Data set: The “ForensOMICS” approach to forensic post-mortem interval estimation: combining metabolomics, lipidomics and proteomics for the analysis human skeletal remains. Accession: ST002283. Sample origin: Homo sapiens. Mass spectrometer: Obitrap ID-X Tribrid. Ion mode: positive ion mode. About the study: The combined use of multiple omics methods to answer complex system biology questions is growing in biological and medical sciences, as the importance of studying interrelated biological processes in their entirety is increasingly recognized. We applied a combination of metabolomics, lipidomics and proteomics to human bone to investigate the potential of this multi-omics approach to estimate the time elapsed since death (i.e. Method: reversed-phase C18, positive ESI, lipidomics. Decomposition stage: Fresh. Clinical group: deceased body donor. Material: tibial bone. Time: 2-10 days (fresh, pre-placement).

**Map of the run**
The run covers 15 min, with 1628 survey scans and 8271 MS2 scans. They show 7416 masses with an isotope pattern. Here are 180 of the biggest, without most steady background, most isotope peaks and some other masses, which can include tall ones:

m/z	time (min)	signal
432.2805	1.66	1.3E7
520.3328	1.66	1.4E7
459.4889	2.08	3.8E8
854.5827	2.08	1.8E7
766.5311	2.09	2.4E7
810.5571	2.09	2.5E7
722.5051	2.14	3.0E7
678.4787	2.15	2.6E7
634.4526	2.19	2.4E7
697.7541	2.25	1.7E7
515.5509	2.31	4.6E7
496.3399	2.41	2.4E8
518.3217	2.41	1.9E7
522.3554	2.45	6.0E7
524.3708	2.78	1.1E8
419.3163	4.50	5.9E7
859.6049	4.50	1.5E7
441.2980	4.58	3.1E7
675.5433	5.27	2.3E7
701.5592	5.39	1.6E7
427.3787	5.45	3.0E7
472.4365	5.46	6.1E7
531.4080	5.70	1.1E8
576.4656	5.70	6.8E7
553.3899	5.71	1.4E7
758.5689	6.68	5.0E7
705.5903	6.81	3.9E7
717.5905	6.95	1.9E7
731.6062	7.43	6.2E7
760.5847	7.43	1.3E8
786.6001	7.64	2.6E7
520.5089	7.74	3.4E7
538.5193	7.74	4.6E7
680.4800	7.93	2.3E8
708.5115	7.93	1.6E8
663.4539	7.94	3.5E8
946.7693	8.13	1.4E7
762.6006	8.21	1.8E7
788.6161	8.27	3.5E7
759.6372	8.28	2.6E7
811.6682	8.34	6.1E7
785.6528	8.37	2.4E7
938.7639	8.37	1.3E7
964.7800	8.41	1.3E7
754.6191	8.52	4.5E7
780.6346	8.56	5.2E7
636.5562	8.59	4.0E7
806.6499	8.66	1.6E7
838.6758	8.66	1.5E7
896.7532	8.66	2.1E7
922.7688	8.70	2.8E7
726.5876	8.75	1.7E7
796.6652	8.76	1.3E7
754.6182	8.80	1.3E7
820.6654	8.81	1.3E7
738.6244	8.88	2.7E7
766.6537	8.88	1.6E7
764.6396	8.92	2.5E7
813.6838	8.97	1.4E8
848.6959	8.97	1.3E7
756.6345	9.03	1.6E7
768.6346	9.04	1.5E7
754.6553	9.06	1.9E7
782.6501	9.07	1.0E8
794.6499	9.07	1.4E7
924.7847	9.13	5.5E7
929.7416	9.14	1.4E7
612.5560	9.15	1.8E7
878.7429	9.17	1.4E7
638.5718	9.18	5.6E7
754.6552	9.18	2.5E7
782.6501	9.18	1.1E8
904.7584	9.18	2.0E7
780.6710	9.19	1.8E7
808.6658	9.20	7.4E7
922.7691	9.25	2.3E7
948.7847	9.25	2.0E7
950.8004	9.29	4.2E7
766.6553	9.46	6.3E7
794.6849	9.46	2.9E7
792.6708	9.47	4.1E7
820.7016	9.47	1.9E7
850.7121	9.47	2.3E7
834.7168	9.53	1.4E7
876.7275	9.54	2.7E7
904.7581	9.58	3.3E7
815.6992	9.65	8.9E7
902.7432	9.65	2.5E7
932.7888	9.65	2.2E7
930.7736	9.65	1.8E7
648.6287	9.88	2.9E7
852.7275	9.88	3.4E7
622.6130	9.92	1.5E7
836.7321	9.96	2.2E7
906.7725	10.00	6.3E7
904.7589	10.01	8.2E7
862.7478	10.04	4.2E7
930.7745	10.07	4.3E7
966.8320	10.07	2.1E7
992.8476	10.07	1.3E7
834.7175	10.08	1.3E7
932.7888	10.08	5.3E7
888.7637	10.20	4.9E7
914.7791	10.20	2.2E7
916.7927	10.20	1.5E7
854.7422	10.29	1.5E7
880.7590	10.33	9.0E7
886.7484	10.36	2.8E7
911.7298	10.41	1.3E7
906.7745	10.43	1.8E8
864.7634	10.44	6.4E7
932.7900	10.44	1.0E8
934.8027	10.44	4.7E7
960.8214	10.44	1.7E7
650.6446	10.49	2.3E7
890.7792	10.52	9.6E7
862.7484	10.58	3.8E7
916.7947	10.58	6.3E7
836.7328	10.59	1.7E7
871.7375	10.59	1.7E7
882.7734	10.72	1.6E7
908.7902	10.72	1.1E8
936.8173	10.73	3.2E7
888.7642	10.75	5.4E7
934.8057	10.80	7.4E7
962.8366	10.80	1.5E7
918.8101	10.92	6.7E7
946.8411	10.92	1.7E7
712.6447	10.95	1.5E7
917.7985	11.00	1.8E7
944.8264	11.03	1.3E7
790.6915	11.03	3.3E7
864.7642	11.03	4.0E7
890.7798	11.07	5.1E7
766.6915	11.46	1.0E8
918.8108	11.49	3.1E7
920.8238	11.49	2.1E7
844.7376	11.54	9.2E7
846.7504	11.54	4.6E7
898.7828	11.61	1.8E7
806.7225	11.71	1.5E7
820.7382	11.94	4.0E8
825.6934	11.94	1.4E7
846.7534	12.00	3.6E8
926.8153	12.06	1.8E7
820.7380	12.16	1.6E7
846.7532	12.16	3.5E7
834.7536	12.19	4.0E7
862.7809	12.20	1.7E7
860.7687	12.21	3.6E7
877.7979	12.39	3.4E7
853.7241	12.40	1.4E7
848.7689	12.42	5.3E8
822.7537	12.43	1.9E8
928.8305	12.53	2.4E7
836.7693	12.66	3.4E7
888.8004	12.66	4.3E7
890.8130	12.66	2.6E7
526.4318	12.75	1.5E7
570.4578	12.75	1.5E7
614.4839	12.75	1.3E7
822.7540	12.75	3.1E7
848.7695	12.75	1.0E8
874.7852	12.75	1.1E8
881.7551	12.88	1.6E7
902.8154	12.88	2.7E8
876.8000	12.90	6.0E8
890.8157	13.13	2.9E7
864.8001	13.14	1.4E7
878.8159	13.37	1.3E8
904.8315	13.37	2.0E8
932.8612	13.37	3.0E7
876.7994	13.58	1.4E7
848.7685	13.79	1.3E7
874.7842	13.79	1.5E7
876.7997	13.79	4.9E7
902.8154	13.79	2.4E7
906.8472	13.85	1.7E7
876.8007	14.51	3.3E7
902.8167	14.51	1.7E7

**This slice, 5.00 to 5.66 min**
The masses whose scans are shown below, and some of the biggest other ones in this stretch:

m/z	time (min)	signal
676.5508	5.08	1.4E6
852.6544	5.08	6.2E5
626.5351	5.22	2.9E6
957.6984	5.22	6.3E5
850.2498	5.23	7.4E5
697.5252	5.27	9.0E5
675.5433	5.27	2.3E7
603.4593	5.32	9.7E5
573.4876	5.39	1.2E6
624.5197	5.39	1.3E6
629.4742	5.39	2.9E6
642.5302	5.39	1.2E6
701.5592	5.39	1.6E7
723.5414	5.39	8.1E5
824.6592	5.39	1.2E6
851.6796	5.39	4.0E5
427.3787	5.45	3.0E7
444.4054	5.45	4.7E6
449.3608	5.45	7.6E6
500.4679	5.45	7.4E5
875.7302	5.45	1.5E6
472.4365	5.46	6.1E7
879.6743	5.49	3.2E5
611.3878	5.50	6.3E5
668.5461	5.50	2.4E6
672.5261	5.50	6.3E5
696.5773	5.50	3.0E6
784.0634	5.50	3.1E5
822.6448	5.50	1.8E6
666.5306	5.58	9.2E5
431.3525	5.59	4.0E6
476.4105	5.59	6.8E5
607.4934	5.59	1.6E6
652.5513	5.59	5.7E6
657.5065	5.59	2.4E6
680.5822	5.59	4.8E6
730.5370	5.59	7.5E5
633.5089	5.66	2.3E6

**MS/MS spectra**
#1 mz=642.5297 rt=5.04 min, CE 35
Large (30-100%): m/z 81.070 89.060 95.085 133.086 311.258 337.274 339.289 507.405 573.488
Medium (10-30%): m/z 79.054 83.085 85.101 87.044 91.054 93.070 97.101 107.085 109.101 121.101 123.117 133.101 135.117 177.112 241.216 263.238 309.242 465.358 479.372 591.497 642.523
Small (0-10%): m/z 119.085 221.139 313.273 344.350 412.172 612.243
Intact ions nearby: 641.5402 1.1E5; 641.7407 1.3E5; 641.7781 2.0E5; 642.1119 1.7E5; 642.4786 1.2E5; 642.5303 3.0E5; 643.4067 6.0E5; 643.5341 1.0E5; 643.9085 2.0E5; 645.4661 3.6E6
Tentative composition C37H72NO7+. (p = 0.56) The spectrum may be mixed.
Peak formulas, by exact mass:
- 79.054 = C6H7+
- 81.070 = C6H9+
- 83.085 = C6H11+
- 85.101 = C6H13+
- 87.044 = C4H7O2+
- 91.054 = C7H7+
- 93.070 = C7H9+
- 95.085 = C7H11+
- 97.101 = C7H13+
- 107.085 = C8H11+
- 109.101 = C8H13+
- 119.085 = C9H11+
- 121.101 = C9H13+
- 123.117 = C9H15+
- 135.117 = C10H15+
- 241.216 = C15H29O2+
- 263.238 = C18H31O+
- 309.242 = C19H33O3+
- 311.258 = C19H35O3+
- 313.273 = C19H37O3+
- 337.274 = C21H37O3+
- 339.289 = C21H39O3+
- 344.350 = C21H46NO2+
- 642.523 = precursor

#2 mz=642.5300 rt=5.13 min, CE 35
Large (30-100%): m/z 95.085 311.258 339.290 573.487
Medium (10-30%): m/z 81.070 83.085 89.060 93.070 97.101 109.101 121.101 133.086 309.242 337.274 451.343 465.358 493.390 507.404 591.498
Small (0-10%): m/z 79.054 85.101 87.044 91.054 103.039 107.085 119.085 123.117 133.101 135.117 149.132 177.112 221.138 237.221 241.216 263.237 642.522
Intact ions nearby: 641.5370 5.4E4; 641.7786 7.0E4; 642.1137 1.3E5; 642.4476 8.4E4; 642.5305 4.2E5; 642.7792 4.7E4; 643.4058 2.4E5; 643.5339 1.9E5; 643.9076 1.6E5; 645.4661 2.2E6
Tentative composition C37H72NO7+. (p = 0.56).
Peak formulas, by exact mass:
- 79.054 = C6H7+
- 81.070 = C6H9+
- 83.085 = C6H11+
- 85.101 = C6H13+
- 87.044 = C4H7O2+
- 91.054 = C7H7+
- 93.070 = C7H9+
- 95.085 = C7H11+
- 97.101 = C7H13+
- 103.039 = C4H7O3+
- 107.085 = C8H11+
- 109.101 = C8H13+
- 119.085 = C9H11+
- 121.101 = C9H13+
- 123.117 = C9H15+
- 135.117 = C10H15+
- 149.132 = C11H17+
- 237.221 = C16H29O+
- 241.216 = C15H29O2+
- 263.237 = C18H31O+
- 309.242 = C19H33O3+
- 311.258 = C19H35O3+
- 337.274 = C21H37O3+
- 339.290 = C21H39O3+
- 642.522 = precursor

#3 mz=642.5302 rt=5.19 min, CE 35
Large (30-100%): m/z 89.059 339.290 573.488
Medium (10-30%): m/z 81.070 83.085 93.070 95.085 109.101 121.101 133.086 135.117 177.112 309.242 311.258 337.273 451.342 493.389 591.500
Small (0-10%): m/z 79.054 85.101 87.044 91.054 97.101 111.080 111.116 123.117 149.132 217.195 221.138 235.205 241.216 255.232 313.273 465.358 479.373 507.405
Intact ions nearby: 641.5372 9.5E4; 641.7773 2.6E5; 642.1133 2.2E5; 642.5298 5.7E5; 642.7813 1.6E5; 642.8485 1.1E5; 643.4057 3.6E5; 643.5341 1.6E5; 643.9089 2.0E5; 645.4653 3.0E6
Tentative composition C37H72NO7+. (p = 0.56) The spectrum may be mixed.
Peak formulas, by exact mass:
- 79.054 = C6H7+
- 81.070 = C6H9+
- 83.085 = C6H11+
- 85.101 = C6H13+
- 87.044 = C4H7O2+
- 91.054 = C7H7+
- 93.070 = C7H9+
- 95.085 = C7H11+
- 97.101 = C7H13+
- 109.101 = C8H13+
- 111.080 = C7H11O+
- 111.116 = C8H15+
- 121.101 = C9H13+
- 123.117 = C9H15+
- 135.117 = C10H15+
- 149.132 = C11H17+
- 217.195 = C16H25+
- 235.205 = C16H27O+
- 241.216 = C15H29O2+
- 309.242 = C19H33O3+
- 311.258 = C19H35O3+
- 313.273 = C19H37O3+
- 337.273 = C21H37O3+
- 339.290 = C21H39O3+

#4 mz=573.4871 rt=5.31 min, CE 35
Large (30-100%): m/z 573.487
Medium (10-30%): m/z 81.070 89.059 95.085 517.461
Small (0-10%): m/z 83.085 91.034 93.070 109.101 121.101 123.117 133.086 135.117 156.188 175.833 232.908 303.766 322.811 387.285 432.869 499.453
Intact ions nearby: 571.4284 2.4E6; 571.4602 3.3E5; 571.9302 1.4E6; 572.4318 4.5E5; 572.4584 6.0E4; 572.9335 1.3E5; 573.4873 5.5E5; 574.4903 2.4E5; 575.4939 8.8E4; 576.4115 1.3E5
Tentative composition C37H65O4+.
Peak formulas, by exact mass:
- 81.070 = C6H9+
- 83.085 = C6H11+
- 93.070 = C7H9+
- 95.085 = C7H11+
- 109.101 = C8H13+
- 121.101 = C9H13+
- 123.117 = C9H15+
- 135.117 = C10H15+
- 517.461 = C34H61O3+ (C3H4O lost)
- 573.487 = precursor

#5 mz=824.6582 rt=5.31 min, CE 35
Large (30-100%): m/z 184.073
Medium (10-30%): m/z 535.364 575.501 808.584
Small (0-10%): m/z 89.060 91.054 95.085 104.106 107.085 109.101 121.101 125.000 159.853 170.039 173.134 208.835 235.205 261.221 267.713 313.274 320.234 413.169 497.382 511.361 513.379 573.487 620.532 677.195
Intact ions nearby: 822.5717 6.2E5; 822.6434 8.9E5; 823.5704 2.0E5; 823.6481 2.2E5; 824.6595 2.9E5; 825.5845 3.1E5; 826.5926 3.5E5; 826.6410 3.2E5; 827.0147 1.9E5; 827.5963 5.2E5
Fragments with one fitting formula: 121.101 C9H13+, 109.101 C8H13+.

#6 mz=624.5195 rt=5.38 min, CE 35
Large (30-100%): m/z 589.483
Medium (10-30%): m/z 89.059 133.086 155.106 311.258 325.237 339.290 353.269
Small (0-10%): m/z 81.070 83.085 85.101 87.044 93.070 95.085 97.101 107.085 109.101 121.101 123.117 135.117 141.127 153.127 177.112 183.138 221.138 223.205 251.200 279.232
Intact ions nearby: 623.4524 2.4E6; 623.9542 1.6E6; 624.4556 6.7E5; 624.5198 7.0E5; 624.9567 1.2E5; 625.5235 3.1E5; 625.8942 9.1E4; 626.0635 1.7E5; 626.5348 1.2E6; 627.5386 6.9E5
Tentative composition C37H70NO6+. The spectrum may be mixed.
Peak formulas, by exact mass:
- 81.070 = C6H9+
- 83.085 = C6H11+
- 85.101 = C6H13+
- 87.044 = C4H7O2+
- 93.070 = C7H9+
- 95.085 = C7H11+
- 97.101 = C7H13+
- 107.085 = C8H11+
- 109.101 = C8H13+
- 121.101 = C9H13+
- 123.117 = C9H15+
- 135.117 = C10H15+
- 141.127 = C9H17O+
- 153.127 = C10H17O+
- 155.106 = C9H15O2+
- 223.205 = C15H27O+
- 251.200 = C16H27O2+
- 279.232 = C18H31O2+
- 311.258 = C19H35O3+
- 325.237 = C19H33O4+
- 339.290 = C21H39O3+
- 353.269 = C21H37O4+
- 589.483 = C37H65O5+ (H2O + NH3 lost)

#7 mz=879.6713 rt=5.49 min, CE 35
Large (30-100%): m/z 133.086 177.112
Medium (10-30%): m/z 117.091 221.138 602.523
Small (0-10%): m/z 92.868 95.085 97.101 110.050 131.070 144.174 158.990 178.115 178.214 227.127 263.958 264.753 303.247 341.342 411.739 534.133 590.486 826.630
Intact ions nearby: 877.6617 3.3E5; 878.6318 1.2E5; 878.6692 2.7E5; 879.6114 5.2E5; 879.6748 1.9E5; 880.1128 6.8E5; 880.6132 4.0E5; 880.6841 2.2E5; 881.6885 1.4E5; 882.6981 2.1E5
Fragments with one fitting formula: 144.174 C9H22N+, 131.070 C6H11O3+, 117.091 C6H13O2+, 97.101 C7H13+, 95.085 C7H11+. The spectrum may be mixed.

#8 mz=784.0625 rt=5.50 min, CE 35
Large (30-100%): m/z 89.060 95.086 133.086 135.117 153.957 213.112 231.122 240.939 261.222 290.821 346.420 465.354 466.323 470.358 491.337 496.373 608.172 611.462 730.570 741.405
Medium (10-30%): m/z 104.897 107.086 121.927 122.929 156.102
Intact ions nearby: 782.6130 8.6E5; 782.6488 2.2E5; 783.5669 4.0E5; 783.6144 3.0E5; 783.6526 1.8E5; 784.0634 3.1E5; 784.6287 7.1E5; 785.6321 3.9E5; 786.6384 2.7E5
Fragments with one fitting formula: 156.102 C8H14NO2+, 135.117 C10H15+, 107.086 C8H11+, 95.086 C7H11+, 89.060 C4H9O2+. The spectrum may be mixed.

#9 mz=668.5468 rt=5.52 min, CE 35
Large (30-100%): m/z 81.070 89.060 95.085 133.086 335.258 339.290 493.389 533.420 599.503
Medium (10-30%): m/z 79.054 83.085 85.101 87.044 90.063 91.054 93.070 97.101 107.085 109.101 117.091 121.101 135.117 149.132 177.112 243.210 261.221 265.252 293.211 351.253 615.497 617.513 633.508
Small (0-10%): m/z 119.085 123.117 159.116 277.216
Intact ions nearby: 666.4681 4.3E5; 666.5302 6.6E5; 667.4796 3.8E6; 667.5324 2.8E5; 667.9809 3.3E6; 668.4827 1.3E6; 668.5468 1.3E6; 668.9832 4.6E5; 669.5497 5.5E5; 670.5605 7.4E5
Tentative composition C39H74NO7+. The spectrum may be mixed.
Peak formulas, by exact mass:
- 79.054 = C6H7+
- 81.070 = C6H9+
- 83.085 = C6H11+
- 85.101 = C6H13+
- 87.044 = C4H7O2+
- 91.054 = C7H7+
- 93.070 = C7H9+
- 95.085 = C7H11+
- 97.101 = C7H13+
- 107.085 = C8H11+
- 109.101 = C8H13+
- 117.091 = C6H13O2+
- 119.085 = C9H11+
- 121.101 = C9H13+
- 123.117 = C9H15+
- 135.117 = C10H15+
- 149.132 = C11H17+
- 159.116 = C12H15+
- 243.210 = C18H27+
- 261.221 = C18H29O+
- 265.252 = C18H33O+
- 277.216 = C18H29O2+
- 293.211 = C18H29O3+
- 335.258 = C21H35O3+
- 339.290 = C21H39O3+
- 351.253 = C21H35O4+
- 493.389 = C30H53O5+
- 615.497 = C39H67O5+ (2 H2O + NH3 lost)
- 633.508 = C39H69O6+ (H2O + NH3 lost)

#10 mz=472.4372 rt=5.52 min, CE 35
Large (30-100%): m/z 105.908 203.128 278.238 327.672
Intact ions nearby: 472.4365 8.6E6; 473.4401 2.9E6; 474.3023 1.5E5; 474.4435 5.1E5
Tentative composition C28H58NO4+. This scan alone may not settle the call. Much of the strong signal is not assigned to this ion.

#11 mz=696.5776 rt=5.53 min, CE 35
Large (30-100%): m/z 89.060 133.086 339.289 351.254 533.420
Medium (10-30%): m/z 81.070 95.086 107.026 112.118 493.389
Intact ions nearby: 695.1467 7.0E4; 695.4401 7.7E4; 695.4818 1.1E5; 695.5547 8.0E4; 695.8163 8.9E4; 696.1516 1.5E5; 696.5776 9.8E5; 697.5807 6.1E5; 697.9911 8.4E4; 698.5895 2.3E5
Tentative composition C41H78NO7+. This scan alone may not settle the call. (p = 0.69).
Peak formulas, by exact mass:
- 81.070 = C6H9+
- 95.086 = C7H11+
- 339.289 = C21H39O3+
- 351.254 = C24H33NO+•
- 493.389 = C30H53O5+

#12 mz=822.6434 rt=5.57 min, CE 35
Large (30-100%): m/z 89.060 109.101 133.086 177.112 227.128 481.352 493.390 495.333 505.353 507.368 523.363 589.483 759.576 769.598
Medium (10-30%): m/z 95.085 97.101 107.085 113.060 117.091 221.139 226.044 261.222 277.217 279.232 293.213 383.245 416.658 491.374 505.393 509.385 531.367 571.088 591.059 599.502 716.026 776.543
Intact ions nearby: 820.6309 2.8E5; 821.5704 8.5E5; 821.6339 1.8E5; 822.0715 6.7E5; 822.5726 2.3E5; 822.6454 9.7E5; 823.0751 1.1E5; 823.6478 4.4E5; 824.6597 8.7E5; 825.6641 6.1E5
Fragments with one fitting formula: 117.091 C6H13O2+, 113.060 C6H9O2+, 109.101 C8H13+, 107.085 C8H11+, 97.101 C7H13+, 95.085 C7H11+, 89.060 C4H9O2+. The spectrum may be mixed.

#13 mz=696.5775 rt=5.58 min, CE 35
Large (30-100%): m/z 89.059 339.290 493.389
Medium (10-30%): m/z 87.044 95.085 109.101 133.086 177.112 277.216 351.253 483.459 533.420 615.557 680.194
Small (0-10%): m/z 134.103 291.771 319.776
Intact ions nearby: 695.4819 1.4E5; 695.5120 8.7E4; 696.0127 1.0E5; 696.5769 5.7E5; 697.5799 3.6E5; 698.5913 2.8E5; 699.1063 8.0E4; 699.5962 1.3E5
Tentative composition C41H78NO7+. This scan alone may not settle the call. (p = 0.69).
Peak formulas, by exact mass:
- 87.044 = C4H7O2+
- 95.085 = C7H11+
- 109.101 = C8H13+
- 277.216 = C18H29O2+
- 339.290 = C21H39O3+
- 351.253 = C21H35O4+
- 493.389 = C30H53O5+
- 615.557 = C40H73NO3+•

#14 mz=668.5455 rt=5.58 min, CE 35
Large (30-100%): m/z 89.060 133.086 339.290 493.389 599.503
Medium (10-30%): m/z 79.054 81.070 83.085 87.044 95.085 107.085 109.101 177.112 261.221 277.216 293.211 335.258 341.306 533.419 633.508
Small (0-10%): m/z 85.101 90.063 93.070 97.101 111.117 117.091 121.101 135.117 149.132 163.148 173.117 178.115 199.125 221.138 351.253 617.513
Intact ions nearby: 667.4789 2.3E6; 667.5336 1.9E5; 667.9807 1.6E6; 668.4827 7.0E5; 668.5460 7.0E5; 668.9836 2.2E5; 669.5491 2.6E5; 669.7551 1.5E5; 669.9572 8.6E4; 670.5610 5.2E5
Tentative composition C39H74NO7+. The spectrum may be mixed.
Peak formulas, by exact mass:
- 79.054 = C6H7+
- 81.070 = C6H9+
- 83.085 = C6H11+
- 85.101 = C6H13+
- 87.044 = C4H7O2+
- 93.070 = C7H9+
- 95.085 = C7H11+
- 97.101 = C7H13+
- 107.085 = C8H11+
- 109.101 = C8H13+
- 111.117 = C8H15+
- 117.091 = C6H13O2+
- 121.101 = C9H13+
- 135.117 = C10H15+
- 149.132 = C11H17+
- 163.148 = C12H19+
- 173.117 = C9H17O3+
- 261.221 = C18H29O+
- 277.216 = C18H29O2+
- 293.211 = C18H29O3+
- 335.258 = C21H35O3+
- 339.290 = C21H39O3+
- 341.306 = C21H41O3+
- 351.253 = C21H35O4+
- 493.389 = C30H53O5+
- 633.508 = C39H69O6+ (H2O + NH3 lost)

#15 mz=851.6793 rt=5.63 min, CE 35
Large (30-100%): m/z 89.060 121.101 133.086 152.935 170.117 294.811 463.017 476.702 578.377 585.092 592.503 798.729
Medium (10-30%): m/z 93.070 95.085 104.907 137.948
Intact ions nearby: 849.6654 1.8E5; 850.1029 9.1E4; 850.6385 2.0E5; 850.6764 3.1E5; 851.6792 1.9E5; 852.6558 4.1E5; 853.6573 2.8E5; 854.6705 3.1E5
Fragments with one fitting formula: 170.117 C9H16NO2+, 121.101 C9H13+, 95.085 C7H11+, 93.070 C7H9+, 89.060 C4H9O2+.

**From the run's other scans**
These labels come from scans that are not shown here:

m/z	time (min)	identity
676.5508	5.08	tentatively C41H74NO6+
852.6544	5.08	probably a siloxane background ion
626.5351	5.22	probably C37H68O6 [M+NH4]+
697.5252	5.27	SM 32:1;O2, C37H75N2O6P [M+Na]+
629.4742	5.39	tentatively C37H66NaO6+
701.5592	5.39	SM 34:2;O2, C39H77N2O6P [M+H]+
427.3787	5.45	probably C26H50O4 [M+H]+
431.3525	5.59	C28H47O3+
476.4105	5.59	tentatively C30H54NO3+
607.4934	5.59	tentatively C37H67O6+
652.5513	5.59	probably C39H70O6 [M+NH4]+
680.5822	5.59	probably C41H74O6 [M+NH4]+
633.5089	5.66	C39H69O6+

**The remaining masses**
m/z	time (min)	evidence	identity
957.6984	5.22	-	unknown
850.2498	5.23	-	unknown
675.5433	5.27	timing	probably [M+H]+ of the molecule that gives 697.5252 (SM 32:1;O2)
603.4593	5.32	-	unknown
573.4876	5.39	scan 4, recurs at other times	tentatively C37H65O4+ (perhaps background, or a peak's tail)
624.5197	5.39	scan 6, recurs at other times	tentatively C37H70NO6+ (the spectrum may be mixed) (perhaps background, or a peak's tail)
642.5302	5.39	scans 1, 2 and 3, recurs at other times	tentatively C37H72NO7+ (the spectrum may be mixed) (perhaps background, or a peak's tail)
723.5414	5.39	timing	probably [M+Na]+ of the molecule that gives 701.5592 (SM 34:2;O2)
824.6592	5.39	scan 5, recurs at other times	unknown (perhaps background, or a peak's tail)
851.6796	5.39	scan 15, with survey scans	probably an isotope peak of 850.6755
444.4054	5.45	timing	probably [M+NH4]+ of the molecule that gives 427.3787 (C26H50O4)
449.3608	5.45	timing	probably [M+Na]+ of the molecule that gives 427.3787 (C26H50O4)
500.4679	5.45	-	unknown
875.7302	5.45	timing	probably [2M+Na]+ of the molecule that gives 427.3787 (C26H50O4)
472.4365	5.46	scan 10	tentatively C28H58NO4+ (the spectrum may be mixed)
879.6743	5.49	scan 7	unknown
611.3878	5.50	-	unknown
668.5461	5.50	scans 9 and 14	tentatively C39H74NO7+ (the spectrum may be mixed)
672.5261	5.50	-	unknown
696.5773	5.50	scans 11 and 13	tentatively C41H78NO7+
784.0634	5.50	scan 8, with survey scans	probably an isotope peak of 783.5653
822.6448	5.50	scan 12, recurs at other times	unknown (perhaps background, or a peak's tail)
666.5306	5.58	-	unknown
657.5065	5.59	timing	probably [M+Na]+ of the molecule that gives 652.5513 (C39H70O6)
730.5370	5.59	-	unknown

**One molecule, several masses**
- At 5.27 min, 2 masses probably come from one molecule, SM 32:1;O2 (C37H75N2O6P): 697.5252 [M+Na]+ and 675.5433 [M+H]+.
- At 5.39 min, 2 masses probably come from one molecule, SM 34:2;O2 (C39H77N2O6P): 701.5592 [M+H]+ and 723.5414 [M+Na]+.
- At 5.45 min, 4 masses probably come from one molecule, C26H50O4: 427.3787 [M+H]+, 449.3608 [M+Na]+, 444.4054 [M+NH4]+ and 875.7302 [2M+Na]+.
- At 5.59 min, 2 masses probably come from one molecule, C39H70O6: 652.5513 [M+NH4]+ and 657.5065 [M+Na]+.